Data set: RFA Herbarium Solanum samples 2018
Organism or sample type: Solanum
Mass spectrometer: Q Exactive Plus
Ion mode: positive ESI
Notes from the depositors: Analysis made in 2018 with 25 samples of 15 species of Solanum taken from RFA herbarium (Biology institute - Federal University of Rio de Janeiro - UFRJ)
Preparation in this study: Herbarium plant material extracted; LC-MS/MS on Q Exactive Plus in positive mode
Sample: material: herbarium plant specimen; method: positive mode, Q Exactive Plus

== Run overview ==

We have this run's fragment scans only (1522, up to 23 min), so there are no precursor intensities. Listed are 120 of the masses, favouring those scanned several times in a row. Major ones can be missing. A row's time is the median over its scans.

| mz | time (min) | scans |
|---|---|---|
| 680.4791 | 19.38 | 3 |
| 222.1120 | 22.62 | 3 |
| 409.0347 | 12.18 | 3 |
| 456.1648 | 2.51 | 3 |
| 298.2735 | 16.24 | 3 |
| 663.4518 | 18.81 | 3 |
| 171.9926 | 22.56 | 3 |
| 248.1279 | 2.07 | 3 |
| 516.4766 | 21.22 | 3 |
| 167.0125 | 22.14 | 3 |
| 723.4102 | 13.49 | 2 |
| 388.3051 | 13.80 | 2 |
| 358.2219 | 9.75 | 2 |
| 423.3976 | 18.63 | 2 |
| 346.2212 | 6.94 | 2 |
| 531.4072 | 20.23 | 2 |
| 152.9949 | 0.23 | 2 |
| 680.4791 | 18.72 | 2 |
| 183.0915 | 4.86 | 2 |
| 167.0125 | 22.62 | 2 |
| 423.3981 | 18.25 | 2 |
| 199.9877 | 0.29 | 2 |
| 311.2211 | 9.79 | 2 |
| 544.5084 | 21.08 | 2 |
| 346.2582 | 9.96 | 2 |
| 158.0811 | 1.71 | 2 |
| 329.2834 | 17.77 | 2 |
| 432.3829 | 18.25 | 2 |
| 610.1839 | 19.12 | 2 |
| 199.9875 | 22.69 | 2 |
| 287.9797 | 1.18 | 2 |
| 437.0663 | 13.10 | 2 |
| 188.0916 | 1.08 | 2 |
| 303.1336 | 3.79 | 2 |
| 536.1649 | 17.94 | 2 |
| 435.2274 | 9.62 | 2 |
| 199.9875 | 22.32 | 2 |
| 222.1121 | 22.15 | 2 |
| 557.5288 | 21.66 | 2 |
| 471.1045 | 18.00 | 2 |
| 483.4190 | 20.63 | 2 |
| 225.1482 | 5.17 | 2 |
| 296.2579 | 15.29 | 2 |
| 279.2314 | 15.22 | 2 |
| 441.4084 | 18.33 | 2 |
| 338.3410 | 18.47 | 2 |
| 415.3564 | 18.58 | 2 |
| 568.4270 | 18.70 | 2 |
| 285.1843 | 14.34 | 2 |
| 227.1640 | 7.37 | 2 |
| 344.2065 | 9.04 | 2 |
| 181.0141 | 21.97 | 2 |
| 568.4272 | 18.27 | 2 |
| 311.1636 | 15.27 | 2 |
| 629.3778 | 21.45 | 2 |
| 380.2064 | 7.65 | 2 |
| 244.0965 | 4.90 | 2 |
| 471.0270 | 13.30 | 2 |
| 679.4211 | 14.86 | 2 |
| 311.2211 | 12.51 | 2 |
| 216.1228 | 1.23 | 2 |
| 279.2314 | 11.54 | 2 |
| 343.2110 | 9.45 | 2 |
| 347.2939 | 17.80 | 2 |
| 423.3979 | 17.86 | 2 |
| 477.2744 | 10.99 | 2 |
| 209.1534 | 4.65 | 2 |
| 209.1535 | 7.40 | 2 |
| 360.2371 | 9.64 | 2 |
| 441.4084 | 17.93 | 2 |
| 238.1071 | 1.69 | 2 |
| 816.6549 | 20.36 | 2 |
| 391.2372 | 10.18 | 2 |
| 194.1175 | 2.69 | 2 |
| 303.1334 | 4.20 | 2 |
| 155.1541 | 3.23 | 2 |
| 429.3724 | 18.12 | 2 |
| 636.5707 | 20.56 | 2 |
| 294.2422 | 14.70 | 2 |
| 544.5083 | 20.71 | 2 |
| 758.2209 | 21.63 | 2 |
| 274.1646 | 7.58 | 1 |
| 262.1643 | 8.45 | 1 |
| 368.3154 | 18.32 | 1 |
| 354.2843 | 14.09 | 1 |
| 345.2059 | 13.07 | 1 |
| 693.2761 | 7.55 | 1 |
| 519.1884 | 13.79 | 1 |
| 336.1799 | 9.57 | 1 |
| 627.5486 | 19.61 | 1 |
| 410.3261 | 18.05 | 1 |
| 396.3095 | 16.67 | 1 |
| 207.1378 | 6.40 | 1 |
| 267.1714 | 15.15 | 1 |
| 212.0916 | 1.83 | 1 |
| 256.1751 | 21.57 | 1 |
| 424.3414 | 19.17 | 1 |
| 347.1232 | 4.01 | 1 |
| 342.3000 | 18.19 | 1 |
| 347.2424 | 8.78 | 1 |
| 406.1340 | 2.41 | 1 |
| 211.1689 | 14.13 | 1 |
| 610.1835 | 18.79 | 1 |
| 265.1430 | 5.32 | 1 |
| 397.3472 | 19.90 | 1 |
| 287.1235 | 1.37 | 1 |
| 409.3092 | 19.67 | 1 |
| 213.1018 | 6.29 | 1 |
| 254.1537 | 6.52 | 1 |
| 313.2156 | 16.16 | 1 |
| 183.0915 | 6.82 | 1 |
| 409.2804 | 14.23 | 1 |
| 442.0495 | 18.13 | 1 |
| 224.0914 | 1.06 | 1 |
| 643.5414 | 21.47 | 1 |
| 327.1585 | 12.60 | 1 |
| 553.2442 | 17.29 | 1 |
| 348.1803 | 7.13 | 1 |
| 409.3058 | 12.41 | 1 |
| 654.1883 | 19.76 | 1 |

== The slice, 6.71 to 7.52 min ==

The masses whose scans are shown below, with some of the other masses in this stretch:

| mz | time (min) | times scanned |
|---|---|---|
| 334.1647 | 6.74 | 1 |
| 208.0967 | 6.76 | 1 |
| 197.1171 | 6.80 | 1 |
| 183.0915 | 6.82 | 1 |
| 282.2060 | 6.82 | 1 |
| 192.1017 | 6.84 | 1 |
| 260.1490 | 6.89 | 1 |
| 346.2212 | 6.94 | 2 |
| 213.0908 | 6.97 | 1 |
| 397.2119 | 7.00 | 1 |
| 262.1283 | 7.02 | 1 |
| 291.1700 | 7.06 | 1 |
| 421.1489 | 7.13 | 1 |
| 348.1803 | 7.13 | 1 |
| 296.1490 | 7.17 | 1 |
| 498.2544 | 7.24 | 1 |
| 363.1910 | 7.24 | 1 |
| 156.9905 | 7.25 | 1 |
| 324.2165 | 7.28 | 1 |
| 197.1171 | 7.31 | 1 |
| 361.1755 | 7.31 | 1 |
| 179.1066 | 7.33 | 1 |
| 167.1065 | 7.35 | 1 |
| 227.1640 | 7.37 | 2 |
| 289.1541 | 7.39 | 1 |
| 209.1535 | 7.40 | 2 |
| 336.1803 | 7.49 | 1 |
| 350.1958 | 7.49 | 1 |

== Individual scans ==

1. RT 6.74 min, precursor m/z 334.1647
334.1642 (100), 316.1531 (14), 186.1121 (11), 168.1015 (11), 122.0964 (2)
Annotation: The ion is C18H24NO5+. (p = 0.99).
Assigned peaks:
  334.1642 = C18H24NO5+ (precursor)
  316.1531 = C18H22NO4+ loss of H2O
  186.1121 = C9H16NO3+ loss of C9H8O2
  168.1015 = C9H14NO2+ loss of C9H10O3
  122.0964 = C8H12N+

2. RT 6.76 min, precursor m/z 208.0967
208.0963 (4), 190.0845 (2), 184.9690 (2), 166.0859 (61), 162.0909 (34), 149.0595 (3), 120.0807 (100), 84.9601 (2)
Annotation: N-acetylphenylalanine, CC(=O)NC(Cc1ccccc1)C(=O)O; C11H13NO3, [M+H]+. No standard was run. (p = 0.92).
Candidates for C11H13NO3 [M+H]+, with the chance of each:
  0.92 N-acetylphenylalanine, CC(=O)NC(Cc1ccccc1)C(=O)O
  0.08 other
Assigned peaks:
  208.0963 = C11H14NO3+ (precursor)
  166.0859 = C9H12NO2+ loss of C2H2O
  162.0909 = C10H12NO+ loss of CH2O2
  120.0807 = C8H10N+ phenylalanine immonium

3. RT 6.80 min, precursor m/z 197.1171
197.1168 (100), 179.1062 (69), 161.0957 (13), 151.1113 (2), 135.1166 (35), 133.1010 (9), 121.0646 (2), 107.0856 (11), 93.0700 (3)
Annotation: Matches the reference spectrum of Loliolide. Formula C11H16O3, ion [M+H]+, structure CC1(C)CC(O)CC2(C)OC(=O)C=C12.
Assigned peaks:
  197.1168 = C11H17O3+ (precursor)
  179.1062 = C11H15O2+ loss of H2O
  161.0957 = C11H13O+ loss of 2 H2O
  151.1113 = C10H15O+ loss of CH2O2
  135.1166 = C10H15+ loss of CH2O3
  133.1010 = C10H13+ loss of CH2O2 + H2O
  121.0646 = C8H9O+ loss of C3H8O2
  107.0856 = C8H11+ loss of C3H6O3
  93.0700 = C7H9+ loss of C4H8O3

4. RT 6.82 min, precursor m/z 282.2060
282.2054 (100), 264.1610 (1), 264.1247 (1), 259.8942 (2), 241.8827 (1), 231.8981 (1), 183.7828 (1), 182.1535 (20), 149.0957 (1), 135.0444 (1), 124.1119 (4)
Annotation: Ion C16H28NO3+, likely [M+H]+ of C16H27NO3; structure open. (p = 0.82).
Assigned peaks:
  282.2054 = C16H28NO3+ (precursor)
  182.1535 = C11H20NO+ loss of C5H8O2
  149.0957 = C10H13O+ loss of C6H15NO2
  124.1119 = C8H14N+ loss of C8H14O3

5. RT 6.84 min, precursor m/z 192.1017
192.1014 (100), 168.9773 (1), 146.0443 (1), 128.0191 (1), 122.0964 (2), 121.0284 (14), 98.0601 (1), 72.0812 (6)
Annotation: The ion is C11H14NO2+. (p = 0.98).
Assigned peaks:
  192.1014 = C11H14NO2+ (precursor)
  122.0964 = C8H12N+ loss of C3H2O2
  121.0284 = C7H5O2+ loss of C4H9N
  98.0601 = C5H8NO+ loss of C6H6O
  72.0812 = C4H10N+ loss of C7H4O2

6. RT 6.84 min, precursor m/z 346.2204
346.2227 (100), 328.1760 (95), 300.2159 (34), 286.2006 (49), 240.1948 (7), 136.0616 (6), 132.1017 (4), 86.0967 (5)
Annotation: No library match. Formula: undetermined. Losses from the precursor: CH2O2 to 300.2159, C2H4O2 to 286.2006. Small ions: 136.0616 C5H6N5+, 86.0967 C5H12N+.

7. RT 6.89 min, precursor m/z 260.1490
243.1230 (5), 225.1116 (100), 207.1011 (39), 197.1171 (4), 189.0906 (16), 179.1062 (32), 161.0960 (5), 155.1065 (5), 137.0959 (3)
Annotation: The ion is C12H22NO5+. (p = 1.00).
Assigned peaks:
  243.1230 = C12H19O5+ loss of NH3
  225.1116 = C12H17O4+ loss of H2O + NH3
  207.1011 = C12H15O3+ loss of 2 H2O + NH3
  197.1171 = C11H17O3+ loss of CH5NO2
  189.0906 = C12H13O2+
  179.1062 = C11H15O2+
  161.0960 = C11H13O+
  155.1065 = C9H15O2+ loss of C3H7NO3

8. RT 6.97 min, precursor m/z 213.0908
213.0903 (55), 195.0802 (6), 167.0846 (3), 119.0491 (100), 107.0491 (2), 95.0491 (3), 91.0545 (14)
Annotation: The ion is C14H13O2+. (p = 1.00). Likely class: Stilbenes.
Assigned peaks:
  213.0903 = C14H13O2+ (precursor)
  195.0802 = C14H11O+ loss of H2O
  119.0491 = C8H7O+ loss of C6H6O
  91.0545 = C7H7+ loss of C7H6O2

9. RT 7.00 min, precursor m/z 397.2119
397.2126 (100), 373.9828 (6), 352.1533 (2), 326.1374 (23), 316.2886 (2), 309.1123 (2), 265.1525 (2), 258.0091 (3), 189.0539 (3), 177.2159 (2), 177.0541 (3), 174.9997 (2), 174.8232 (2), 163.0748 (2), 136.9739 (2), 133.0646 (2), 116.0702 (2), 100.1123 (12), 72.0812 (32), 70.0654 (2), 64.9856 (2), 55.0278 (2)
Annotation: Ion C23H29N2O4+, likely [M+H]+ of C23H28N2O4; structure open. (p = 0.75).
Assigned peaks:
  397.2126 = C23H29N2O4+ (precursor)
  352.1533 = C21H22NO4+ loss of C2H7N
  326.1374 = C19H20NO4+ loss of C4H9N
  309.1123 = C19H17O4+ loss of C4H12N2
  189.0539 = C11H9O3+
  177.0541 = C10H9O3+
  163.0748 = C10H11O2+
  133.0646 = C9H9O+
  116.0702 = C5H10NO2+
  100.1123 = C6H14N+
  72.0812 = C4H10N+
  70.0654 = C4H8N+

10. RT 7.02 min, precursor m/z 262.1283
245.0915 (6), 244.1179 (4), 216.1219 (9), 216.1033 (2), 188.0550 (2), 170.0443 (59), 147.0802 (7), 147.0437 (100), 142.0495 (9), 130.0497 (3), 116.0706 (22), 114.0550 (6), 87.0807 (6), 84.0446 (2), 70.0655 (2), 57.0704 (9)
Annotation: Ion C11H20NO6+, likely [M+H]+ of C11H19NO6; structure open. (p = 0.84).
Assigned peaks:
  216.1219 = C10H18NO4+ loss of CH2O2
  147.0802 = C10H11O+
  147.0437 = C9H7O2+
  142.0495 = C6H8NO3+ loss of C5H12O3
  116.0706 = C5H10NO2+ loss of C6H10O4
  114.0550 = C5H8NO2+ loss of C6H12O4
  87.0807 = C5H11O+ loss of C6H9NO5
  57.0704 = C4H9+

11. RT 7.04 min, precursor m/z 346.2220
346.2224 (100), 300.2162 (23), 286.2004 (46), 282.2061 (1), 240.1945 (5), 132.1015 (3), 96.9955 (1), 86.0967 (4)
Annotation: Ion C17H32NO6+, likely [M+H]+ of C17H31NO6; structure open. (p = 0.97).
Assigned peaks:
  346.2224 = C17H32NO6+ (precursor)
  300.2162 = C16H30NO4+ loss of CH2O2
  286.2004 = C15H28NO4+ loss of C2H4O2
  240.1945 = C14H26NO2+ loss of C3H6O4
  132.1015 = C6H14NO2+
  86.0967 = C5H12N+

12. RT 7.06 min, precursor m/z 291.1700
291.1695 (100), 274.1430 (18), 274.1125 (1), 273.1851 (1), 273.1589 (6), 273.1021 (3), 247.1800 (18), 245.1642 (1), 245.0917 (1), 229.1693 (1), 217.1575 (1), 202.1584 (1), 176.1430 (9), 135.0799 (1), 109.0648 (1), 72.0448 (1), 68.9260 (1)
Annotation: Ion C16H23N2O3+, likely [M+H]+ of C16H22N2O3; structure open. (p = 0.97).
Assigned peaks:
  291.1695 = C16H23N2O3+ (precursor)
  274.1430 = C16H20NO3+ loss of NH3
  273.1589 = C16H21N2O2+ loss of H2O
  247.1800 = C15H23N2O+ loss of CO2
  245.1642 = C15H21N2O+ loss of CH2O2
  229.1693 = C15H21N2+ loss of CH2O3
  176.1430 = C12H18N+ loss of C4H5NO3
  109.0648 = C7H9O+ loss of C9H14N2O2
  72.0448 = C3H6NO+

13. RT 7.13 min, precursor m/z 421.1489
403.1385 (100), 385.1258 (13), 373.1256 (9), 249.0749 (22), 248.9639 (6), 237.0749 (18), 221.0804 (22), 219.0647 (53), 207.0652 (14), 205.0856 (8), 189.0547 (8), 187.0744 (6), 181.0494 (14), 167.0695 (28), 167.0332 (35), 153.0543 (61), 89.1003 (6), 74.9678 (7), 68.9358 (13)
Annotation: Ion C21H25O9+, likely [M+H]+ of C21H24O9; structure open. (p = 0.97). Likely class: Furanoid lignans.
Assigned peaks:
  403.1385 = C21H23O8+ loss of H2O
  249.0749 = C13H13O5+ loss of C8H12O4
  237.0749 = C12H13O5+ loss of C9H12O4
  221.0804 = C12H13O4+
  219.0647 = C12H11O4+
  207.0652 = C11H11O4+
  205.0856 = C12H13O3+
  189.0547 = C11H9O3+
  187.0744 = C12H11O2+
  181.0494 = C9H9O4+
  167.0695 = C9H11O3+
  167.0332 = C8H7O4+
  153.0543 = C8H9O3+

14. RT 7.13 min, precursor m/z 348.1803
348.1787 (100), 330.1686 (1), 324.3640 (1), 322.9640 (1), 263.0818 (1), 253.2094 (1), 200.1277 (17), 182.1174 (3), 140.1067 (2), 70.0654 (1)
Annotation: Ion C19H26NO5+, likely [M+H]+ of C19H25NO5; structure open. (p = 0.72).
Candidates for C19H25NO5 [M+H]+, with the chance of each:
  0.14 CC(Oc1ccccc1)C(=O)N1CCC(C2OCCC2C(=O)O)CC1
  0.05 3-Tropoyloxy-6-acetoxytropane, CC(=O)OC1CC2CC(OC(=O)C(CO)c3ccccc3)CC1N2C
  0.04 CC(C)CC1OC(=O)C(Cc2ccccc2)OC(=O)C(C)N(C)C1=O (in silico)
  0.03 CC(C)C1NC(=O)C(C(C)C)OC(=O)C(Cc2ccccc2)OC1=O (in silico)
  0.74 other
Assigned peaks:
  348.1787 = C19H26NO5+ (precursor)
  330.1686 = C19H24NO4+ loss of H2O
  200.1277 = C10H18NO3+ loss of C9H8O2
  182.1174 = C10H16NO2+ loss of C9H10O3
  140.1067 = C8H14NO+
  70.0654 = C4H8N+

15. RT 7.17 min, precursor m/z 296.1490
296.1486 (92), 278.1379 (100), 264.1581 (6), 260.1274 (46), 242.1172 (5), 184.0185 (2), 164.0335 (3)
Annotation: Ion C15H22NO5+, likely [M+H]+ of C15H21NO5; structure open. (p = 0.92).
Assigned peaks:
  296.1486 = C15H22NO5+ (precursor)
  278.1379 = C15H20NO4+ loss of H2O
  260.1274 = C15H18NO3+ loss of 2 H2O
  242.1172 = C15H16NO2+ loss of 3 H2O

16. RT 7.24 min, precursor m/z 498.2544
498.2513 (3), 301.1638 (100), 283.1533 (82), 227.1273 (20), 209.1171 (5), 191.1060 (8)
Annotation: Ion C21H40NO12+, likely [M+NH4]+ of C21H36O12; structure open. A better scan would help confirm this. (p = 0.90).
Assigned peaks:
  498.2513 = C21H40NO12+ (precursor)
  301.1638 = C15H25O6+ loss of C6H15NO6
  227.1273 = C12H19O4+
  209.1171 = C12H17O3+
  191.1060 = C12H15O2+

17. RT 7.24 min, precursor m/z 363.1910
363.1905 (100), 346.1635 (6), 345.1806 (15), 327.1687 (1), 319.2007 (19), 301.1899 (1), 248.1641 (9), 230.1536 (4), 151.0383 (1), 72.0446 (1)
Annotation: The ion is C19H27N2O5+. (p = 0.96).
Candidates for C19H26N2O5 [M+H]+, with the chance of each:
  0.07 NC(CC(=O)O)C(=O)C(CCCCC1NCCc2ccccc21)C(=O)O (in silico)
  0.06 Saussureamine C, C=C1CCC2C(CNC(CC(N)=O)C(=O)O)C(=O)OC2C2C(=C)CCC12
  0.87 other
Assigned peaks:
  363.1905 = C19H27N2O5+ (precursor)
  346.1635 = C19H24NO5+ loss of NH3
  345.1806 = C19H25N2O4+ loss of H2O
  319.2007 = C18H27N2O3+ loss of CO2
  301.1899 = C18H25N2O2+ loss of CH2O3
  248.1641 = C15H22NO2+ loss of C4H5NO3
  230.1536 = C15H20NO+ loss of C4H7NO4
  72.0446 = C3H6NO+

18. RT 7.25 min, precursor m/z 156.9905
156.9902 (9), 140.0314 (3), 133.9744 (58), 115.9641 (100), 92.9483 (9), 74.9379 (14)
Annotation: Likely inorganic or metal-containing ion. (p = 0.80)

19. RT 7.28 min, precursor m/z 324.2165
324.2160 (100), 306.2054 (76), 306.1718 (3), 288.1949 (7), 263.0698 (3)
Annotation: Ion C18H30NO4+, likely [M+H]+ of C18H29NO4; structure open. (p = 0.96).
Candidates for C18H29NO4 [M+H]+, with the chance of each:
  0.12 CCCCCC(O)C=CCN(C)CC(O)c1ccc(O)c(O)c1
  0.88 other
Assigned peaks:
  324.2160 = C18H30NO4+ (precursor)
  306.2054 = C18H28NO3+ loss of H2O
  288.1949 = C18H26NO2+ loss of 2 H2O

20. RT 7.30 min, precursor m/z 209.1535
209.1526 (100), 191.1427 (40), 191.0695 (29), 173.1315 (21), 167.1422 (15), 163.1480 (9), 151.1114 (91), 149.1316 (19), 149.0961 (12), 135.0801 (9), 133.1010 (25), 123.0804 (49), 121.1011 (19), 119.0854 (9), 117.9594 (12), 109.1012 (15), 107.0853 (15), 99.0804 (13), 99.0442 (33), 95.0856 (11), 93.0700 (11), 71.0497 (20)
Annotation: The ion is C13H21O2+. (p = 1.00).
Assigned peaks:
  209.1526 = C13H21O2+ (precursor)
  191.1427 = C13H19O+ loss of H2O
  173.1315 = C13H17+ loss of 2 H2O
  167.1422 = C11H19O+ loss of C2H2O
  163.1480 = C12H19+ loss of CH2O2
  151.1114 = C10H15O+ loss of C3H6O
  149.1316 = C11H17+ loss of C2H4O2
  149.0961 = C10H13O+ loss of C3H8O
  135.0801 = C9H11O+ loss of C4H10O
  133.1010 = C10H13+ loss of C3H8O2
  123.0804 = C8H11O+ loss of C5H10O
  121.1011 = C9H13+ loss of C4H8O2
  119.0854 = C9H11+ loss of C4H10O2
  109.1012 = C8H13+ loss of C5H8O2
  107.0853 = C8H11+ loss of C5H10O2
  99.0804 = C6H11O+ loss of C7H10O
  99.0442 = C5H7O2+ loss of C8H14
  95.0856 = C7H11+ loss of C6H10O2
  93.0700 = C7H9+ loss of C6H12O2
  71.0497 = C4H7O+ loss of C9H14O

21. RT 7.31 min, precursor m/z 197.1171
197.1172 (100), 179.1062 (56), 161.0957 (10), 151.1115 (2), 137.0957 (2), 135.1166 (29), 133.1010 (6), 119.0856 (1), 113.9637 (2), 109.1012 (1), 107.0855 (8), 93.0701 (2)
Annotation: C11H16O3, seen as [M+H]+. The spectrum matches Loliolide, CC1(C)CC(O)CC2(C)OC(=O)C=C12 (MSI level 2).
Assigned peaks:
  197.1172 = C11H17O3+ (precursor)
  179.1062 = C11H15O2+ loss of H2O
  161.0957 = C11H13O+ loss of 2 H2O
  151.1115 = C10H15O+ loss of CH2O2
  137.0957 = C9H13O+ loss of C2H4O2
  135.1166 = C10H15+ loss of CH2O3
  133.1010 = C10H13+ loss of CH2O2 + H2O
  119.0856 = C9H11+ loss of C2H6O3
  109.1012 = C8H13+ loss of C3H4O3
  107.0855 = C8H11+ loss of C3H6O3
  93.0701 = C7H9+ loss of C4H8O3

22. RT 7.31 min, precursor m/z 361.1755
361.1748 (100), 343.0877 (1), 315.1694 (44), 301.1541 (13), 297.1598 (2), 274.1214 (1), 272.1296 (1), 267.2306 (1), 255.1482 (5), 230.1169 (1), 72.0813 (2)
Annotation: Ion C19H25N2O5+, likely [M+H]+ of C19H24N2O5; structure open. (p = 0.81).
Assigned peaks:
  361.1748 = C19H25N2O5+ (precursor)
  315.1694 = C18H23N2O3+ loss of CH2O2
  301.1541 = C17H21N2O3+ loss of C2H4O2
  297.1598 = C18H21N2O2+ loss of CH2O2 + H2O
  255.1482 = C16H19N2O+ loss of C3H6O4
  72.0813 = C4H10N+

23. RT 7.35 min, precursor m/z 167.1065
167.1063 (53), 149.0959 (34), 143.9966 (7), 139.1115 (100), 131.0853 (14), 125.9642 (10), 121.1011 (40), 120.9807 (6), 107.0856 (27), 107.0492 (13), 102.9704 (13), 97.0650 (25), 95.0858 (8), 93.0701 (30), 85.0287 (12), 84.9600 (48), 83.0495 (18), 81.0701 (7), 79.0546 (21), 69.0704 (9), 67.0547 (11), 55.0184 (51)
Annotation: The ion is C10H15O2+. (p = 1.00).
Assigned peaks:
  167.1063 = C10H15O2+ (precursor)
  149.0959 = C10H13O+ loss of H2O
  139.1115 = C9H15O+ loss of CO
  131.0853 = C10H11+ loss of 2 H2O
  121.1011 = C9H13+ loss of CH2O2
  107.0856 = C8H11+ loss of C2H4O2
  107.0492 = C7H7O+ loss of C3H8O
  97.0650 = C6H9O+ loss of C4H6O
  95.0858 = C7H11+ loss of C3H4O2
  93.0701 = C7H9+ loss of C3H6O2
  85.0287 = C4H5O2+ loss of C6H10
  83.0495 = C5H7O+ loss of C5H8O
  81.0701 = C6H9+ loss of C4H6O2
  79.0546 = C6H7+ loss of C4H8O2
  69.0704 = C5H9+ loss of C5H6O2
  67.0547 = C5H7+ loss of C5H8O2
  55.0184 = C3H3O+ loss of C7H12O

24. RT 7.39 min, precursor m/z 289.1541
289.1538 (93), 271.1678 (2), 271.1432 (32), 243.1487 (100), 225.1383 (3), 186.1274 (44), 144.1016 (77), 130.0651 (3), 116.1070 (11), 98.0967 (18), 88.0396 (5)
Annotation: Ion C16H21N2O3+, likely [M+H]+ of C16H20N2O3; structure open. (p = 0.99).
Candidates for C16H20N2O3 [M+H]+, with the chance of each:
  0.15 CCC(C)C(NCC(=O)c1c[nH]c2ccccc12)C(=O)O (in silico)
  0.85 other
Assigned peaks:
  289.1538 = C16H21N2O3+ (precursor)
  271.1432 = C16H19N2O2+ loss of H2O
  243.1487 = C15H19N2O+ loss of CH2O2
  186.1274 = C13H16N+ loss of C3H5NO3
  144.1016 = C7H14NO2+ loss of C9H7NO
  116.1070 = C6H14NO+ loss of C10H7NO2
  98.0967 = C6H12N+ loss of C10H9NO3
  88.0396 = C3H6NO2+

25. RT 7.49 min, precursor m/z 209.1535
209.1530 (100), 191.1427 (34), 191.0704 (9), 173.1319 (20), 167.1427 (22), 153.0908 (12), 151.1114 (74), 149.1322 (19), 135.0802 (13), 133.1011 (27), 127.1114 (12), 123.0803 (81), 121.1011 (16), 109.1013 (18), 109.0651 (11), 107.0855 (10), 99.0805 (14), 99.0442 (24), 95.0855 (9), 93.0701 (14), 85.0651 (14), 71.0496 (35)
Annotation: The ion is C13H21O2+. (p = 1.00).
Assigned peaks:
  209.1530 = C13H21O2+ (precursor)
  191.1427 = C13H19O+ loss of H2O
  173.1319 = C13H17+ loss of 2 H2O
  167.1427 = C11H19O+ loss of C2H2O
  153.0908 = C9H13O2+ loss of C4H8
  151.1114 = C10H15O+ loss of C3H6O
  149.1322 = C11H17+ loss of C2H4O2
  135.0802 = C9H11O+ loss of C4H10O
  133.1011 = C10H13+ loss of C3H8O2
  127.1114 = C8H15O+ loss of C5H6O
  123.0803 = C8H11O+ loss of C5H10O
  121.1011 = C9H13+ loss of C4H8O2
  109.1013 = C8H13+ loss of C5H8O2
  109.0651 = C7H9O+ loss of C6H12O
  107.0855 = C8H11+ loss of C5H10O2
  99.0805 = C6H11O+ loss of C7H10O
  99.0442 = C5H7O2+ loss of C8H14
  95.0855 = C7H11+ loss of C6H10O2
  93.0701 = C7H9+ loss of C6H12O2
  85.0651 = C5H9O+ loss of C8H12O
  71.0496 = C4H7O+ loss of C9H14O

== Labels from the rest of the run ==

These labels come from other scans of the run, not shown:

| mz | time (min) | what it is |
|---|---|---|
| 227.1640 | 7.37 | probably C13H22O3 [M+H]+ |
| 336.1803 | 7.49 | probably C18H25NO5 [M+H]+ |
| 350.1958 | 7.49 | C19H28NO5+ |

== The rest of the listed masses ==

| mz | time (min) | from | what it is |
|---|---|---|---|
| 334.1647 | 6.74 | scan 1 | C18H24NO5+ |
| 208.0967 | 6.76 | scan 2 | N-acetylphenylalanine, C11H13NO3 [M+H]+ |
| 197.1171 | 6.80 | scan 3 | putatively Loliolide, C11H16O3 [M+H]+ |
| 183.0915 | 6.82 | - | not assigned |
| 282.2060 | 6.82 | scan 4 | probably C16H27NO3 [M+H]+ |
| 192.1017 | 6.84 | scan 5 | C11H14NO2+ |
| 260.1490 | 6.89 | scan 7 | C12H22NO5+ |
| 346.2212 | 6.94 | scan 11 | probably C17H31NO6 [M+H]+ |
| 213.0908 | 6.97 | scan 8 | C14H13O2+ |
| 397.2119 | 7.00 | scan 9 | probably C23H28N2O4 [M+H]+ |
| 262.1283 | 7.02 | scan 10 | probably C11H19NO6 [M+H]+ |
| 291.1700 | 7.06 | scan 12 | probably C16H22N2O3 [M+H]+ |
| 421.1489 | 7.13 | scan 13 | probably C21H24O9 [M+H]+ |
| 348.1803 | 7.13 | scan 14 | probably C19H25NO5 [M+H]+ |
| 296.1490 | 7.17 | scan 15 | probably C15H21NO5 [M+H]+ |
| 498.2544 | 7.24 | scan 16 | probably C21H36O12 [M+NH4]+ |
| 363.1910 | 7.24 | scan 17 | C19H27N2O5+ |
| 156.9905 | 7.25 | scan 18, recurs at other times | probably an inorganic or metal-containing ion (perhaps background, or a peak's tail) |
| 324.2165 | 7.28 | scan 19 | probably C18H29NO4 [M+H]+ |
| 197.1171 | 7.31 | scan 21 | putatively Loliolide, C11H16O3 [M+H]+ |
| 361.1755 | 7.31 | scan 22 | probably C19H24N2O5 [M+H]+ |
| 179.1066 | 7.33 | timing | probably [M+H-H2O]+ of the molecule that gives 197.1171 (putatively Loliolide) |
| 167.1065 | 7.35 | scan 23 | C10H15O2+ |
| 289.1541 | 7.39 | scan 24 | probably C16H20N2O3 [M+H]+ |
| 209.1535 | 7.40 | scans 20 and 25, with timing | probably [M+H-H2O]+ of the molecule that gives 227.1640 (C13H22O3) |

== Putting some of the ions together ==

- At 7.31 min, 2 masses probably come from one molecule, putatively Loliolide (C11H16O3): 197.1171 [M+H]+ and 179.1066 [M+H-H2O]+.
- At 7.37 min, 2 masses probably come from one molecule, C13H22O3: 227.1640 [M+H]+ and 209.1535 [M+H-H2O]+.